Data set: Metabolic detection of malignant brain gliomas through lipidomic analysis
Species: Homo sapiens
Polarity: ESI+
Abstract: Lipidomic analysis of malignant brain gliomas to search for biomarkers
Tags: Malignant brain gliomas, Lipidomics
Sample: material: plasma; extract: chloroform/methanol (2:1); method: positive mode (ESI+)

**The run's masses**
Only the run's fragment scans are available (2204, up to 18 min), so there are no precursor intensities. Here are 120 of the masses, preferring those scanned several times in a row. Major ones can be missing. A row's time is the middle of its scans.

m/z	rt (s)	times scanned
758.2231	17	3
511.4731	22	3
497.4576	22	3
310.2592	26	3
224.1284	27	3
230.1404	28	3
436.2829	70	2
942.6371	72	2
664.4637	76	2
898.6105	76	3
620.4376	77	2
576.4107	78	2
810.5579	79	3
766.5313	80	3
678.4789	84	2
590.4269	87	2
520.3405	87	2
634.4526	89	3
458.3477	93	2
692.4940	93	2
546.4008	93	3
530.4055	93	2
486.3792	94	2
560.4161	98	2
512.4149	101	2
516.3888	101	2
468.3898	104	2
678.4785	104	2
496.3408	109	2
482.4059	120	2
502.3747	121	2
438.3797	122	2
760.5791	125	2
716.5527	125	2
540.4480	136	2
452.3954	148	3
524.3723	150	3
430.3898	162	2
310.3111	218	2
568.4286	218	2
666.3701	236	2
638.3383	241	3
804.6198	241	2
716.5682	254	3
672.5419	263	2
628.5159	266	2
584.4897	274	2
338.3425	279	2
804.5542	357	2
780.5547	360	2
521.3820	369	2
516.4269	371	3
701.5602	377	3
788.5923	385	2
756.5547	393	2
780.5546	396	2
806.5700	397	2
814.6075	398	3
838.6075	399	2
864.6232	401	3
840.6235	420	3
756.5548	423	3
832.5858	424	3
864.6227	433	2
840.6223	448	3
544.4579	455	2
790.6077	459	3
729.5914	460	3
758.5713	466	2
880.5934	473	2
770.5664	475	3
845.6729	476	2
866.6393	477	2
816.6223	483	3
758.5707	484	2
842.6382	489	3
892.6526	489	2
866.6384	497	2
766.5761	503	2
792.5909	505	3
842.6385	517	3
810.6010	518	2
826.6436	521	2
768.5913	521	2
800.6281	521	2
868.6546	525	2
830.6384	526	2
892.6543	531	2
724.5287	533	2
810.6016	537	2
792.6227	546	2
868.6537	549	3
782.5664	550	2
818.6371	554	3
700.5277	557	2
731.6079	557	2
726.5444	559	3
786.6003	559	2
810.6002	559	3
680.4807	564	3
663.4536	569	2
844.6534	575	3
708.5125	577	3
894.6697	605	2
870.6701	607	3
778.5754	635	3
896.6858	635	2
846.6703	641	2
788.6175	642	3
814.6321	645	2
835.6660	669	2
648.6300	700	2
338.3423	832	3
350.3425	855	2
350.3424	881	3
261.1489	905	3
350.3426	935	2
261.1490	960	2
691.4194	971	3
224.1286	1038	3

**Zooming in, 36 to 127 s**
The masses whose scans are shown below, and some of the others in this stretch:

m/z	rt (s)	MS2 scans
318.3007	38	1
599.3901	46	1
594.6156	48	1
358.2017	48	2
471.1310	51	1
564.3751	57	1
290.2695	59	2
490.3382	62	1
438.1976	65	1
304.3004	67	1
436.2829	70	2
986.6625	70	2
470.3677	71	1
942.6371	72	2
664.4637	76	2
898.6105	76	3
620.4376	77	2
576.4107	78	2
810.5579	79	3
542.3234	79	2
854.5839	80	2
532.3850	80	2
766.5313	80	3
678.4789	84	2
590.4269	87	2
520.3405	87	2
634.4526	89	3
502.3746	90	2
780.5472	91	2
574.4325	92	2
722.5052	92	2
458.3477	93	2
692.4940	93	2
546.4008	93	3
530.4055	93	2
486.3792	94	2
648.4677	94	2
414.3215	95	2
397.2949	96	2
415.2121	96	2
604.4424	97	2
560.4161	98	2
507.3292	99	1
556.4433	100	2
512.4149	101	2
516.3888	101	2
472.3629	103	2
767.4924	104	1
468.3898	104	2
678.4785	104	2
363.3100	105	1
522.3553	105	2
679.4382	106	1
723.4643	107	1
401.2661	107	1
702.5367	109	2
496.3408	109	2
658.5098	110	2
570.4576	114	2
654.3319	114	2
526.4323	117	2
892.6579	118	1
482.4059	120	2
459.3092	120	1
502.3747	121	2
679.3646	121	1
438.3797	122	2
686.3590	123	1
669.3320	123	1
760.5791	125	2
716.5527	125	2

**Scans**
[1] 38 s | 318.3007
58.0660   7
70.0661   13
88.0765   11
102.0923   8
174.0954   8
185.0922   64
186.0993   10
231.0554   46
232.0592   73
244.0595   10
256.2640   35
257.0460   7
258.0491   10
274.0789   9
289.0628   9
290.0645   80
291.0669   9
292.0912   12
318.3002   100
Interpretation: C18H40NO3+; most likely C18H39NO3 as [M+H]+. No structure assigned.

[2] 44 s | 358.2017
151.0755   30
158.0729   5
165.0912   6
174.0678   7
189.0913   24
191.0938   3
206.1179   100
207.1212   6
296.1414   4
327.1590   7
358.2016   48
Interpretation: Ion formula C21H28NO4+; adduct and structure open. Estimated probability 1.00. Likely class: Isoquinolines and derivatives.
Annotated peaks: 358.2016 = C21H28NO4+ (precursor); 206.1179 = C12H16NO2+; 189.0913 = C12H13O2+; 165.0912 = C10H13O2+; 151.0755 = C9H11O2+

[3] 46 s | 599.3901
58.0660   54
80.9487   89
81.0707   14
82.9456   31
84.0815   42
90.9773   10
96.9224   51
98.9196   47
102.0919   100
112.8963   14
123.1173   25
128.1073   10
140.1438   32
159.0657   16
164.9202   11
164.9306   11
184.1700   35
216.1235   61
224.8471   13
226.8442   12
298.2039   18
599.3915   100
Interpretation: Fragments with one fitting formula: 140.1438 C9H18N+, 123.1173 C9H15+, 102.0919 C5H12NO+, 84.0815 C5H10N+, 81.0707 C6H9+, 58.0660 C3H8N+.

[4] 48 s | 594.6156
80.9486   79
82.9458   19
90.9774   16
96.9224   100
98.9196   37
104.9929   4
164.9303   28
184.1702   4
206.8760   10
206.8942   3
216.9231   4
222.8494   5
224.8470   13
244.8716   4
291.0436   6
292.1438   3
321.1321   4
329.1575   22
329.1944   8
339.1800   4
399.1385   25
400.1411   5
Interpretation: Likely inorganic or metal-containing ion. Estimated probability 0.65.

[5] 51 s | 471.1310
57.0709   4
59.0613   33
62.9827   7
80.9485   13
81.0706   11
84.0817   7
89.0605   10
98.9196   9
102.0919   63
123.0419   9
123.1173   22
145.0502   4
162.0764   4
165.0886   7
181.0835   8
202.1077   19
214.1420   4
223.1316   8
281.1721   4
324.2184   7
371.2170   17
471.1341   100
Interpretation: Fragments with one fitting formula: 123.1173 C9H15+, 102.0919 C5H12NO+, 89.0605 C4H9O2+, 84.0817 C5H10N+, 81.0706 C6H9+, 59.0613 C2H7N2+.

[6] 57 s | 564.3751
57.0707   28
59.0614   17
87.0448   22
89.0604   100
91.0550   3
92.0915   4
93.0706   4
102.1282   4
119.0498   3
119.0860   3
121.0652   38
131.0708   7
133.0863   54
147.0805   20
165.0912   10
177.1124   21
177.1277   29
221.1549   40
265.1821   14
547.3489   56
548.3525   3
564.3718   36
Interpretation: C28H54NO10+; most likely C28H50O10 as [M+NH4]+. No structure assigned. Estimated probability 0.97. Likely class: Benzene and substituted derivatives.
Chance of each structure for C28H50O10 [M+NH4]+: CC(C)(C)c1ccc(OCCOCCOCCOCCOCCOCCOCCOCCOCCO)cc1 (in silico) 14%; something else 86%
Annotated peaks: 564.3718 = C28H54NO10+ (precursor); 547.3489 = C28H51O10+ (NH3 lost); 265.1821 = C16H25O3+; 221.1549 = C14H21O2+; 177.1277 = C12H17O+; 177.1124 = C8H17O4+; 165.0912 = C10H13O2+; 147.0805 = C10H11O+; 133.0863 = C6H13O3+; 131.0708 = C6H11O3+; 121.0652 = C8H9O+; 89.0604 = C4H9O2+; 87.0448 = C4H7O2+; 57.0707 = C4H9+

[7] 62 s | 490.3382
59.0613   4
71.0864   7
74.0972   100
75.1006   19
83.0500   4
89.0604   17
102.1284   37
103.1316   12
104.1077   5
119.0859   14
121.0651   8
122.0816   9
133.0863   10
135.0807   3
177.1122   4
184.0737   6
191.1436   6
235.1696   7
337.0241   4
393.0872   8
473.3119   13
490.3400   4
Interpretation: Ion formula probably C25H48NO8+. Estimated probability 0.57.
Annotated peaks: 490.3400 = C25H48NO8+ (precursor); 473.3119 = C25H45O8+ (NH3 lost); 235.1696 = C15H23O2+; 191.1436 = C13H19O+; 133.0863 = C6H13O3+; 122.0816 = C4H12NO3+; 121.0651 = C8H9O+; 119.0859 = C9H11+; 104.1077 = C5H14NO+; 102.1284 = C6H16N+; 89.0604 = C4H9O2+; 74.0972 = C4H12N+; 71.0864 = C5H11+

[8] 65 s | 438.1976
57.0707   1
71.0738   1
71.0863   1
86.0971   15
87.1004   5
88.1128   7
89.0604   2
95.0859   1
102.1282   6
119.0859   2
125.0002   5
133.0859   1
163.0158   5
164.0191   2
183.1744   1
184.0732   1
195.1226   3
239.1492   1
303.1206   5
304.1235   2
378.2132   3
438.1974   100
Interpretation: Fragments with one fitting formula: 119.0859 C9H11+, 102.1282 C6H16N+, 95.0859 C7H11+, 89.0604 C4H9O2+, 88.1128 C5H14N+, 86.0971 C5H12N+, 71.0863 C5H11+, 57.0707 C4H9+.

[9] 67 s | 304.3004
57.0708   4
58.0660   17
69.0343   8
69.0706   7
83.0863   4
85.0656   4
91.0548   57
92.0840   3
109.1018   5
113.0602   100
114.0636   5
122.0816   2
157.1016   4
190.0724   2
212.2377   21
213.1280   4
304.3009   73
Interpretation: Ion formula C21H38N+; adduct and structure open.

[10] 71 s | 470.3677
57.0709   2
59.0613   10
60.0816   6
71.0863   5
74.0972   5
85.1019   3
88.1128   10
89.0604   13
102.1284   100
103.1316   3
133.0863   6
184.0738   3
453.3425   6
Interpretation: Fragments with one fitting formula: 133.0863 C6H13O3+, 102.1284 C6H16N+, 89.0604 C4H9O2+, 88.1128 C5H14N+, 74.0972 C4H12N+, 60.0816 C3H10N+, 59.0613 C2H7N2+. Candidate ion formulas, none certain: C27H52NO3S+ 0.37.

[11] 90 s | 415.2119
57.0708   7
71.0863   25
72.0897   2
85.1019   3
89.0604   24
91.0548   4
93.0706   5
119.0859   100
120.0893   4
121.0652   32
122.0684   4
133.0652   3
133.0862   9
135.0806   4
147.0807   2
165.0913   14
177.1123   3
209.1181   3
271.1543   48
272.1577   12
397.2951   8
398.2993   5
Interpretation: C24H31O6+; most likely C24H30O6 as [M+H]+. No structure assigned. This scan alone may not settle the call. Estimated probability 0.77.
Annotated peaks: 165.0913 = C10H13O2+; 121.0652 = C8H9O+; 119.0859 = C9H11+; 93.0706 = C7H9+; 71.0863 = C5H11+; 57.0708 = C4H9+

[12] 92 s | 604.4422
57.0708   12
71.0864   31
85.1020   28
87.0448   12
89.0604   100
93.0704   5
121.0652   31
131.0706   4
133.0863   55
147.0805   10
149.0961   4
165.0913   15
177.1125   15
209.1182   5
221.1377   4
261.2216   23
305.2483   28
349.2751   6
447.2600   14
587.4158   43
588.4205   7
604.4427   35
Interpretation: C32H62NO9+; most likely C32H58O9 as [M+NH4]+. No structure assigned. Estimated probability 0.92.
Chance of each structure for C32H58O9 [M+NH4]+: CCCCCCCCCCc1ccc(OCCOCCOCCOCCOCCOCCOCCOCCO)cc1 (in silico) 10%; something else 90%
Annotated peaks: 604.4427 = C32H62NO9+ (precursor); 447.2600 = C22H39O9+; 305.2483 = C20H33O2+; 209.1182 = C12H17O3+; 165.0913 = C10H13O2+; 149.0961 = C10H13O+; 147.0805 = C10H11O+; 131.0706 = C6H11O3+; 121.0652 = C8H9O+; 93.0704 = C7H9+; 87.0448 = C4H7O2+; 85.1020 = C6H13+; 71.0864 = C5H11+; 57.0708 = C4H9+

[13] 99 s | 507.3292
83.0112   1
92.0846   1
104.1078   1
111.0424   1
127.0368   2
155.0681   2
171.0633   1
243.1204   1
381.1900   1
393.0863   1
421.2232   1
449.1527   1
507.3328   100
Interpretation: C27H48NaO7+; most likely C27H48O7 as [M+Na]+. No structure assigned. Estimated probability 0.93. Likely class: Benzene and substituted derivatives.
Chance of each structure for C27H48O7 [M+Na]+: CCCCCCC(C)(C)c1ccc(OCCOCCOCCOCCOCCOCCO)cc1 48%; CCC(C)(C)CC(C)(C)c1ccc(OCCOCCOCCOCCOCCOCCO)cc1 (in silico) 3%; something else 49%
Annotated peaks: 507.3328 = C27H48NaO7+ (precursor); 421.2232 = C21H34NaO7+ (C6H14 lost); 381.1900 = C18H30NaO7+; 171.0633 = C6H12NaO4+; 155.0681 = C6H12NaO3+; 127.0368 = C4H8NaO3+; 111.0424 = C4H8NaO2+; 83.0112 = C2H4NaO2+

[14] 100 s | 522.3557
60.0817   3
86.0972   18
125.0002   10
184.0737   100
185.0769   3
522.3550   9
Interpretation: Ion formula C26H53NO7P+; adduct and structure open. Estimated probability 1.00. Likely class: Glycerophospholipids.
Annotated peaks: 522.3550 = C26H53NO7P+ (precursor); 184.0737 = C5H15NO4P+; 125.0002 = C2H6O4P+; 86.0972 = C5H12N+

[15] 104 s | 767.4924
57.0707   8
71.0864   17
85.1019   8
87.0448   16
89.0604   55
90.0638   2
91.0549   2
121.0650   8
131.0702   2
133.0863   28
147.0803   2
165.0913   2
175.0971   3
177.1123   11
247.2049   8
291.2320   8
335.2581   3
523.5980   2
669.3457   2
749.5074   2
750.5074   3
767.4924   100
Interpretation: Fragments with one fitting formula: 133.0863 C6H13O3+, 89.0604 C4H9O2+, 87.0448 C4H7O2+, 85.1019 C6H13+, 71.0864 C5H11+, 57.0707 C4H9+.

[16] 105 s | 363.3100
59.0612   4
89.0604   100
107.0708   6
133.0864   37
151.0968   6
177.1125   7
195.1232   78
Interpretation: [M+H]+ of C20H42O5; a weak lead is 3,6,9,12-Tetraoxatetracosan-1-ol, CCCCCCCCCCCCOCCOCCOCCOCCO or something close to it. Estimated probability 0.50. Likely class: Organooxygen compounds.
Annotated peaks: 195.1232 = C8H19O5+; 151.0968 = C6H15O4+; 107.0708 = C4H11O3+

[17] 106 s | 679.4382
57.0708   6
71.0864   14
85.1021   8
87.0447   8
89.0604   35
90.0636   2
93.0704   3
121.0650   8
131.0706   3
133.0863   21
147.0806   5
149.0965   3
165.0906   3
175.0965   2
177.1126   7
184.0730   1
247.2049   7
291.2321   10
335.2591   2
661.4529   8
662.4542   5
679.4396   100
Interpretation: Fragments with one fitting formula: 149.0965 C10H13O+, 133.0863 C6H13O3+, 131.0706 C6H11O3+, 93.0704 C7H9+, 89.0604 C4H9O2+, 87.0447 C4H7O2+, 85.1021 C6H13+, 71.0864 C5H11+, 57.0708 C4H9+. Candidate ion formulas, none certain: C36H64NaO10+ 0.09.

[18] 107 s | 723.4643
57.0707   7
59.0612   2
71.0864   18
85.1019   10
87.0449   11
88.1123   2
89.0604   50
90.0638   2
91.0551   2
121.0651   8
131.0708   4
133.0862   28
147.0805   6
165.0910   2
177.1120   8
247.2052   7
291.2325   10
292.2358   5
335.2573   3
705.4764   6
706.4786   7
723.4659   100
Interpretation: Ion formula probably C35H72KO12+. This ion alone may not settle the call. Estimated probability 0.64.
Annotated peaks: 723.4659 = C35H72KO12+ (precursor); 291.2325 = C19H31O2+; 165.0910 = C10H13O2+; 147.0805 = C10H11O+; 133.0862 = C6H13O3+; 131.0708 = C6H11O3+; 121.0651 = C8H9O+; 91.0551 = C7H7+; 89.0604 = C4H9O2+; 87.0449 = C4H7O2+; 85.1019 = C6H13+; 71.0864 = C5H11+; 57.0707 = C4H9+

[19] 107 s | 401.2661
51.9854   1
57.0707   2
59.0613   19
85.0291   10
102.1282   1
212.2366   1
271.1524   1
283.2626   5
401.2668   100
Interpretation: Appears at about the same time as scan 16, and the two masses fit one molecule, C20H42O5, as [M+H]+ there and [M+K]+ here. From this scan alone: Fragments with one fitting formula: 102.1282 C6H16N+, 85.0291 C4H5O2+, 59.0613 C2H7N2+, 57.0707 C4H9+. Candidate ion formulas, none certain: C20H37N2O6+ 0.10.

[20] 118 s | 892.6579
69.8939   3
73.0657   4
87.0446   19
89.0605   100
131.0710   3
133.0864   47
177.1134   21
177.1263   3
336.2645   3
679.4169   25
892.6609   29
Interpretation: [M+NH4]+ of C44H90O16; a weak lead is CCCCCCCCCCCCCCOCCOCCOCCOCCOCCOCCOCCOCCOCCOCCOCCOCCOCCOCCOCCO or something close to it. Estimated probability 0.51.
Chance of each structure for C44H90O16 [M+NH4]+: CCCCCCCCCCCCCCOCCOCCOCCOCCOCCOCCOCCOCCOCCOCCOCCOCCOCCOCCOCCO 33%; something else 67%
Annotated peaks: 892.6609 = C44H94NO16+ (precursor); 679.4169 = C30H63O16+; 177.1134 = C8H17O4+; 133.0864 = C6H13O3+; 89.0605 = C4H9O2+; 87.0446 = C4H7O2+

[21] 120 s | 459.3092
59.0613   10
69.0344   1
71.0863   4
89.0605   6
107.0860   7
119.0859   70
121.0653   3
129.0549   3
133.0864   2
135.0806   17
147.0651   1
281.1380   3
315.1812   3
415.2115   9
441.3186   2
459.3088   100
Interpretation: C23H48KO6+; most likely C23H48O6 as [M+K]+. No structure assigned. Estimated probability 0.78. Likely class: Organooxygen compounds. This ion alone may not settle the call.
Annotated peaks: 459.3088 = C23H48KO6+ (precursor); 135.0806 = C9H11O+; 129.0549 = C6H9O3+; 121.0653 = C8H9O+; 119.0859 = C9H11+; 107.0860 = C8H11+; 71.0863 = C5H11+

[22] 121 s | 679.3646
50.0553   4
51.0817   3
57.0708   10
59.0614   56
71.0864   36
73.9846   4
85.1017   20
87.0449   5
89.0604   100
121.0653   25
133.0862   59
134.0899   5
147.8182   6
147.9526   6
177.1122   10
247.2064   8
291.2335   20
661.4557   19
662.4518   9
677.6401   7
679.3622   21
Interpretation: Fragments with one fitting formula: 121.0653 C8H9O+, 89.0604 C4H9O2+, 87.0449 C4H7O2+, 85.1017 C6H13+, 71.0864 C5H11+, 57.0708 C4H9+.

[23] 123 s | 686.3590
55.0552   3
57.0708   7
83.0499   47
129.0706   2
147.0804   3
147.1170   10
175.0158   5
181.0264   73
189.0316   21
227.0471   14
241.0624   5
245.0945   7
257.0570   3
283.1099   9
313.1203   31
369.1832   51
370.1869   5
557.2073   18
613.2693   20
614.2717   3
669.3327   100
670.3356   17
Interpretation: C34H58NO9P2+; most likely C34H54O9P2 as [M+NH4]+. No structure assigned. Estimated probability 0.80.
Annotated peaks: 669.3327 = C34H55O9P2+ (NH3 lost); 557.2073 = C26H39O9P2+; 369.1832 = C19H30O5P+; 283.1099 = C14H20O4P+; 245.0945 = C11H18O4P+; 227.0471 = C10H12O4P+; 189.0316 = C7H10O4P+; 181.0264 = C5H10O5P+; 175.0158 = C6H8O4P+; 147.1170 = C11H15+; 83.0499 = C5H7O+; 57.0708 = C4H9+

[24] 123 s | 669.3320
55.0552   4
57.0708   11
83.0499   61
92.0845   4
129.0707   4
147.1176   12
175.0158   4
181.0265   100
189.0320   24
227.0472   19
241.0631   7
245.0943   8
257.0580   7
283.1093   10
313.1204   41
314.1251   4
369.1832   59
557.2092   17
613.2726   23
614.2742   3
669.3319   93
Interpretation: Comes out with scan 23, and together they fit one molecule, C34H54O9P2, as [M+NH4]+ there and [M+H]+ here. That would make the ion C34H55O9P2+.
Chance of each structure for C34H54O9P2 [M+H]+: COP(=O)(OCC1(CO)COP(=O)(Oc2ccc(C(C)(C)C)cc2C(C)(C)C)OC1)Oc1ccc(C(C)(C)C)cc1C(C)(C)C (in silico) 19%; something else 81%
Annotated peaks: 669.3319 = C34H55O9P2+ (precursor); 613.2726 = C30H47O9P2+ (C4H8 lost); 557.2092 = C26H39O9P2+; 369.1832 = C19H30O5P+; 313.1204 = C15H22O5P+; 257.0580 = C11H14O5P+; 245.0943 = C11H18O4P+; 241.0631 = C11H14O4P+; 227.0472 = C10H12O4P+; 189.0320 = C7H10O4P+; 181.0265 = C5H10O5P+; 147.1176 = C11H15+; 83.0499 = C5H7O+; 57.0708 = C4H9+; 55.0552 = C4H7+

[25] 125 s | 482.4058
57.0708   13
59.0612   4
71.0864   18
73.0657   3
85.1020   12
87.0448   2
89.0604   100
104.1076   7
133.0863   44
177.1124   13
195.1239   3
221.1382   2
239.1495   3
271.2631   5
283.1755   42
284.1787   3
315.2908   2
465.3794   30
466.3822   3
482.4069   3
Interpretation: C25H56NO7+; most likely C25H52O7 as [M+NH4]+. No structure assigned. Estimated probability 0.88. Likely class: Organooxygen compounds.
Chance of each structure for C25H52O7 [M+NH4]+: CCCCCCCCCCCCCOCCOCCOCCOCCOCCOCCO 28%; CCCCCCCCCCCC(C)OCCOCCOCCOCCOCCOCCO (in silico) 6%; something else 66%
Annotated peaks: 482.4069 = C25H56NO7+ (precursor); 465.3794 = C25H53O7+ (NH3 lost); 85.1020 = C6H13+; 71.0864 = C5H11+; 57.0708 = C4H9+

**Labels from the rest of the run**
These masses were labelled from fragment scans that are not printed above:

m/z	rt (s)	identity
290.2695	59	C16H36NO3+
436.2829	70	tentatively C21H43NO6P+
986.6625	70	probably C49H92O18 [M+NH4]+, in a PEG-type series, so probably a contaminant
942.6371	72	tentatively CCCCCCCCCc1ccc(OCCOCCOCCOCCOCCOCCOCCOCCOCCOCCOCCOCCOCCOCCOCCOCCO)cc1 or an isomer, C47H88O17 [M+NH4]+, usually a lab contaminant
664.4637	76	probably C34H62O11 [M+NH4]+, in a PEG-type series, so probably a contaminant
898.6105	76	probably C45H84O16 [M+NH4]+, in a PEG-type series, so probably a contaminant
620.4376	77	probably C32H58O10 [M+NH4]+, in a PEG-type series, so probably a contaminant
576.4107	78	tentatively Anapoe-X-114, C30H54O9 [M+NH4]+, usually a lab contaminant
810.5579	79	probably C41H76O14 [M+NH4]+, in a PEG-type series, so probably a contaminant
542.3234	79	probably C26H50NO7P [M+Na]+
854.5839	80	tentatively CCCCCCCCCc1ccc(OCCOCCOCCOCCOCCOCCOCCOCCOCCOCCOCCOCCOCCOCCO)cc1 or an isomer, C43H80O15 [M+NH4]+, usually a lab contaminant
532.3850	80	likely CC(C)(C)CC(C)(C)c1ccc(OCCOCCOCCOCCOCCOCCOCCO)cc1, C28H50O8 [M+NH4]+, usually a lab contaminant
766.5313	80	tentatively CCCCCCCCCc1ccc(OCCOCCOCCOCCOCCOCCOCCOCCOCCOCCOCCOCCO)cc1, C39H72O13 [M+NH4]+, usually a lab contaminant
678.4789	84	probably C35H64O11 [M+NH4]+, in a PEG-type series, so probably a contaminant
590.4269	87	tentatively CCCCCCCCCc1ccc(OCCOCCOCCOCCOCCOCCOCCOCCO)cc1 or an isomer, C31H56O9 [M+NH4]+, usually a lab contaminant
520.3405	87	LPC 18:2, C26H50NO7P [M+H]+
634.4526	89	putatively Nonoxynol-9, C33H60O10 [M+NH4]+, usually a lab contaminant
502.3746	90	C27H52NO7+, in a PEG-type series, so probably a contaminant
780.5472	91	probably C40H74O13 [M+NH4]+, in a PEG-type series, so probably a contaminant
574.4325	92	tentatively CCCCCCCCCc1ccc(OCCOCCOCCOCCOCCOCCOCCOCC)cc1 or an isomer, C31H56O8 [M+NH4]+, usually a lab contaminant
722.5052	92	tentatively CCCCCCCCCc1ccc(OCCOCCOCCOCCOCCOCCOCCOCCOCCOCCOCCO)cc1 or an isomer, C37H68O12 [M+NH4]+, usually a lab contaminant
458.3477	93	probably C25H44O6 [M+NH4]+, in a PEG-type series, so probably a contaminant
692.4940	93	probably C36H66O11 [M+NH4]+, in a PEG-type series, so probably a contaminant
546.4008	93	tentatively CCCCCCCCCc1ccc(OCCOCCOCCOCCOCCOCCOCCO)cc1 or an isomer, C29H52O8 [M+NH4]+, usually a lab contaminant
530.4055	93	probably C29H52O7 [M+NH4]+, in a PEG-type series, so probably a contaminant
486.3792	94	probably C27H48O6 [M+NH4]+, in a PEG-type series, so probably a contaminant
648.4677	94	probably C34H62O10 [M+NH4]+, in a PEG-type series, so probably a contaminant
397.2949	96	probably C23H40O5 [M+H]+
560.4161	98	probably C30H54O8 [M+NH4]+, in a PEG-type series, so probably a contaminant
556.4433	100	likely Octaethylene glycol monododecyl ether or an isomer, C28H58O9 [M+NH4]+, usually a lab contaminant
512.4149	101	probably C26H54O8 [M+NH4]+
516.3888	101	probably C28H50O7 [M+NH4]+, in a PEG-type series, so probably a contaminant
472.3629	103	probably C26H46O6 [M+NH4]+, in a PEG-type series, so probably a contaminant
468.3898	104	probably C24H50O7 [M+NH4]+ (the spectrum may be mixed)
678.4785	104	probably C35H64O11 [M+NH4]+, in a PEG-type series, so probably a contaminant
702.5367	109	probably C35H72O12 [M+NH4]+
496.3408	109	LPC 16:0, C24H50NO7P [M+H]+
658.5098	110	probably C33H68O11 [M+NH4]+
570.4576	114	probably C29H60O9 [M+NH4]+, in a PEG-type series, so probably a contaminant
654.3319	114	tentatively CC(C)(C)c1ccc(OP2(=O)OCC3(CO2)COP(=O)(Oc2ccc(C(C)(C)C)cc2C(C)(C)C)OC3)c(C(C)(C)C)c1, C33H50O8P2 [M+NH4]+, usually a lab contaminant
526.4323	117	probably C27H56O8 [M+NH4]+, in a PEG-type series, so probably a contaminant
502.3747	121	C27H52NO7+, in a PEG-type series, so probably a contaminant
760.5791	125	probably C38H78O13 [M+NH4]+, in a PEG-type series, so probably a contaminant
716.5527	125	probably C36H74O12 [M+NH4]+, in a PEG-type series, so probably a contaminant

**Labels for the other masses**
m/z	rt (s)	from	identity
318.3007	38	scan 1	probably C18H39NO3 [M+H]+, in a PEG-type series, so probably a contaminant
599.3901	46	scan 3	no label
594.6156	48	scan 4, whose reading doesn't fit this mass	no label
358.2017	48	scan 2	C21H28NO4+
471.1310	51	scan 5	no label
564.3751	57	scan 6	probably C28H50O10 [M+NH4]+
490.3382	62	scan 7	tentatively C25H48NO8+
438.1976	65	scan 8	no label
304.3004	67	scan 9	probably C21H38N+
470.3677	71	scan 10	no label
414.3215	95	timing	probably [M+NH4]+ of the molecule that gives 397.2949 (C23H40O5)
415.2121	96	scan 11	probably C24H30O6 [M+H]+
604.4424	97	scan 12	probably C32H58O9 [M+NH4]+, in a PEG-type series, so probably a contaminant
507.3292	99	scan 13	probably C27H48O7 [M+Na]+
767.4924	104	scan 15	no label
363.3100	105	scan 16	tentatively 3,6,9,12-Tetraoxatetracosan-1-ol or an isomer, C20H42O5 [M+H]+, usually a lab contaminant
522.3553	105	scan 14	C26H53NO7P+
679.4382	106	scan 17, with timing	probably [M+K]+ of the molecule that gives 658.5098 (C33H68O11)
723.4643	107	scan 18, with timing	probably [M+K]+ of the molecule that gives 702.5367 (C35H72O12)
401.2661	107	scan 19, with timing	probably [M+K]+ of the molecule that gives 363.3100 (tentatively 3,6,9,12-Tetraoxatetracosan-1-ol or an isomer), usually a lab contaminant
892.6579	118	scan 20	tentatively CCCCCCCCCCCCCCOCCOCCOCCOCCOCCOCCOCCOCCOCCOCCOCCOCCOCCOCCOCCO or an isomer, C44H90O16 [M+NH4]+, usually a lab contaminant
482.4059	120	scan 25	probably C25H52O7 [M+NH4]+, in a PEG-type series, so probably a contaminant
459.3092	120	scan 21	probably C23H48O6 [M+K]+
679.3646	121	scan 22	no label
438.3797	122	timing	probably [M+NH4]+ of the molecule that gives 459.3092 (C23H48O6)
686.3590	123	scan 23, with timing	probably [M+NH4]+ of the molecule that gives 669.3320 (C34H54O9P2)
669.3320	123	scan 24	probably C34H54O9P2 [M+H]+

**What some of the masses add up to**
- At 96 s, 2 masses probably come from one molecule, C23H40O5: 397.2949 [M+H]+ and 414.3215 [M+NH4]+.
- At 105 s, 2 masses probably come from one molecule, tentatively 3,6,9,12-Tetraoxatetracosan-1-ol or an isomer (C20H42O5), usually a lab contaminant: 363.3100 [M+H]+ and 401.2661 [M+K]+.
- At 109 s, 2 masses probably come from one molecule, C35H72O12: 702.5367 [M+NH4]+ and 723.4643 [M+K]+.
- At 110 s, 2 masses probably come from one molecule, C33H68O11: 658.5098 [M+NH4]+ and 679.4382 [M+K]+.
- At 120 s, 2 masses probably come from one molecule, C23H48O6: 459.3092 [M+K]+ and 438.3797 [M+NH4]+.
- At 123 s, 2 masses probably come from one molecule, C34H54O9P2: 669.3320 [M+H]+ and 686.3590 [M+NH4]+.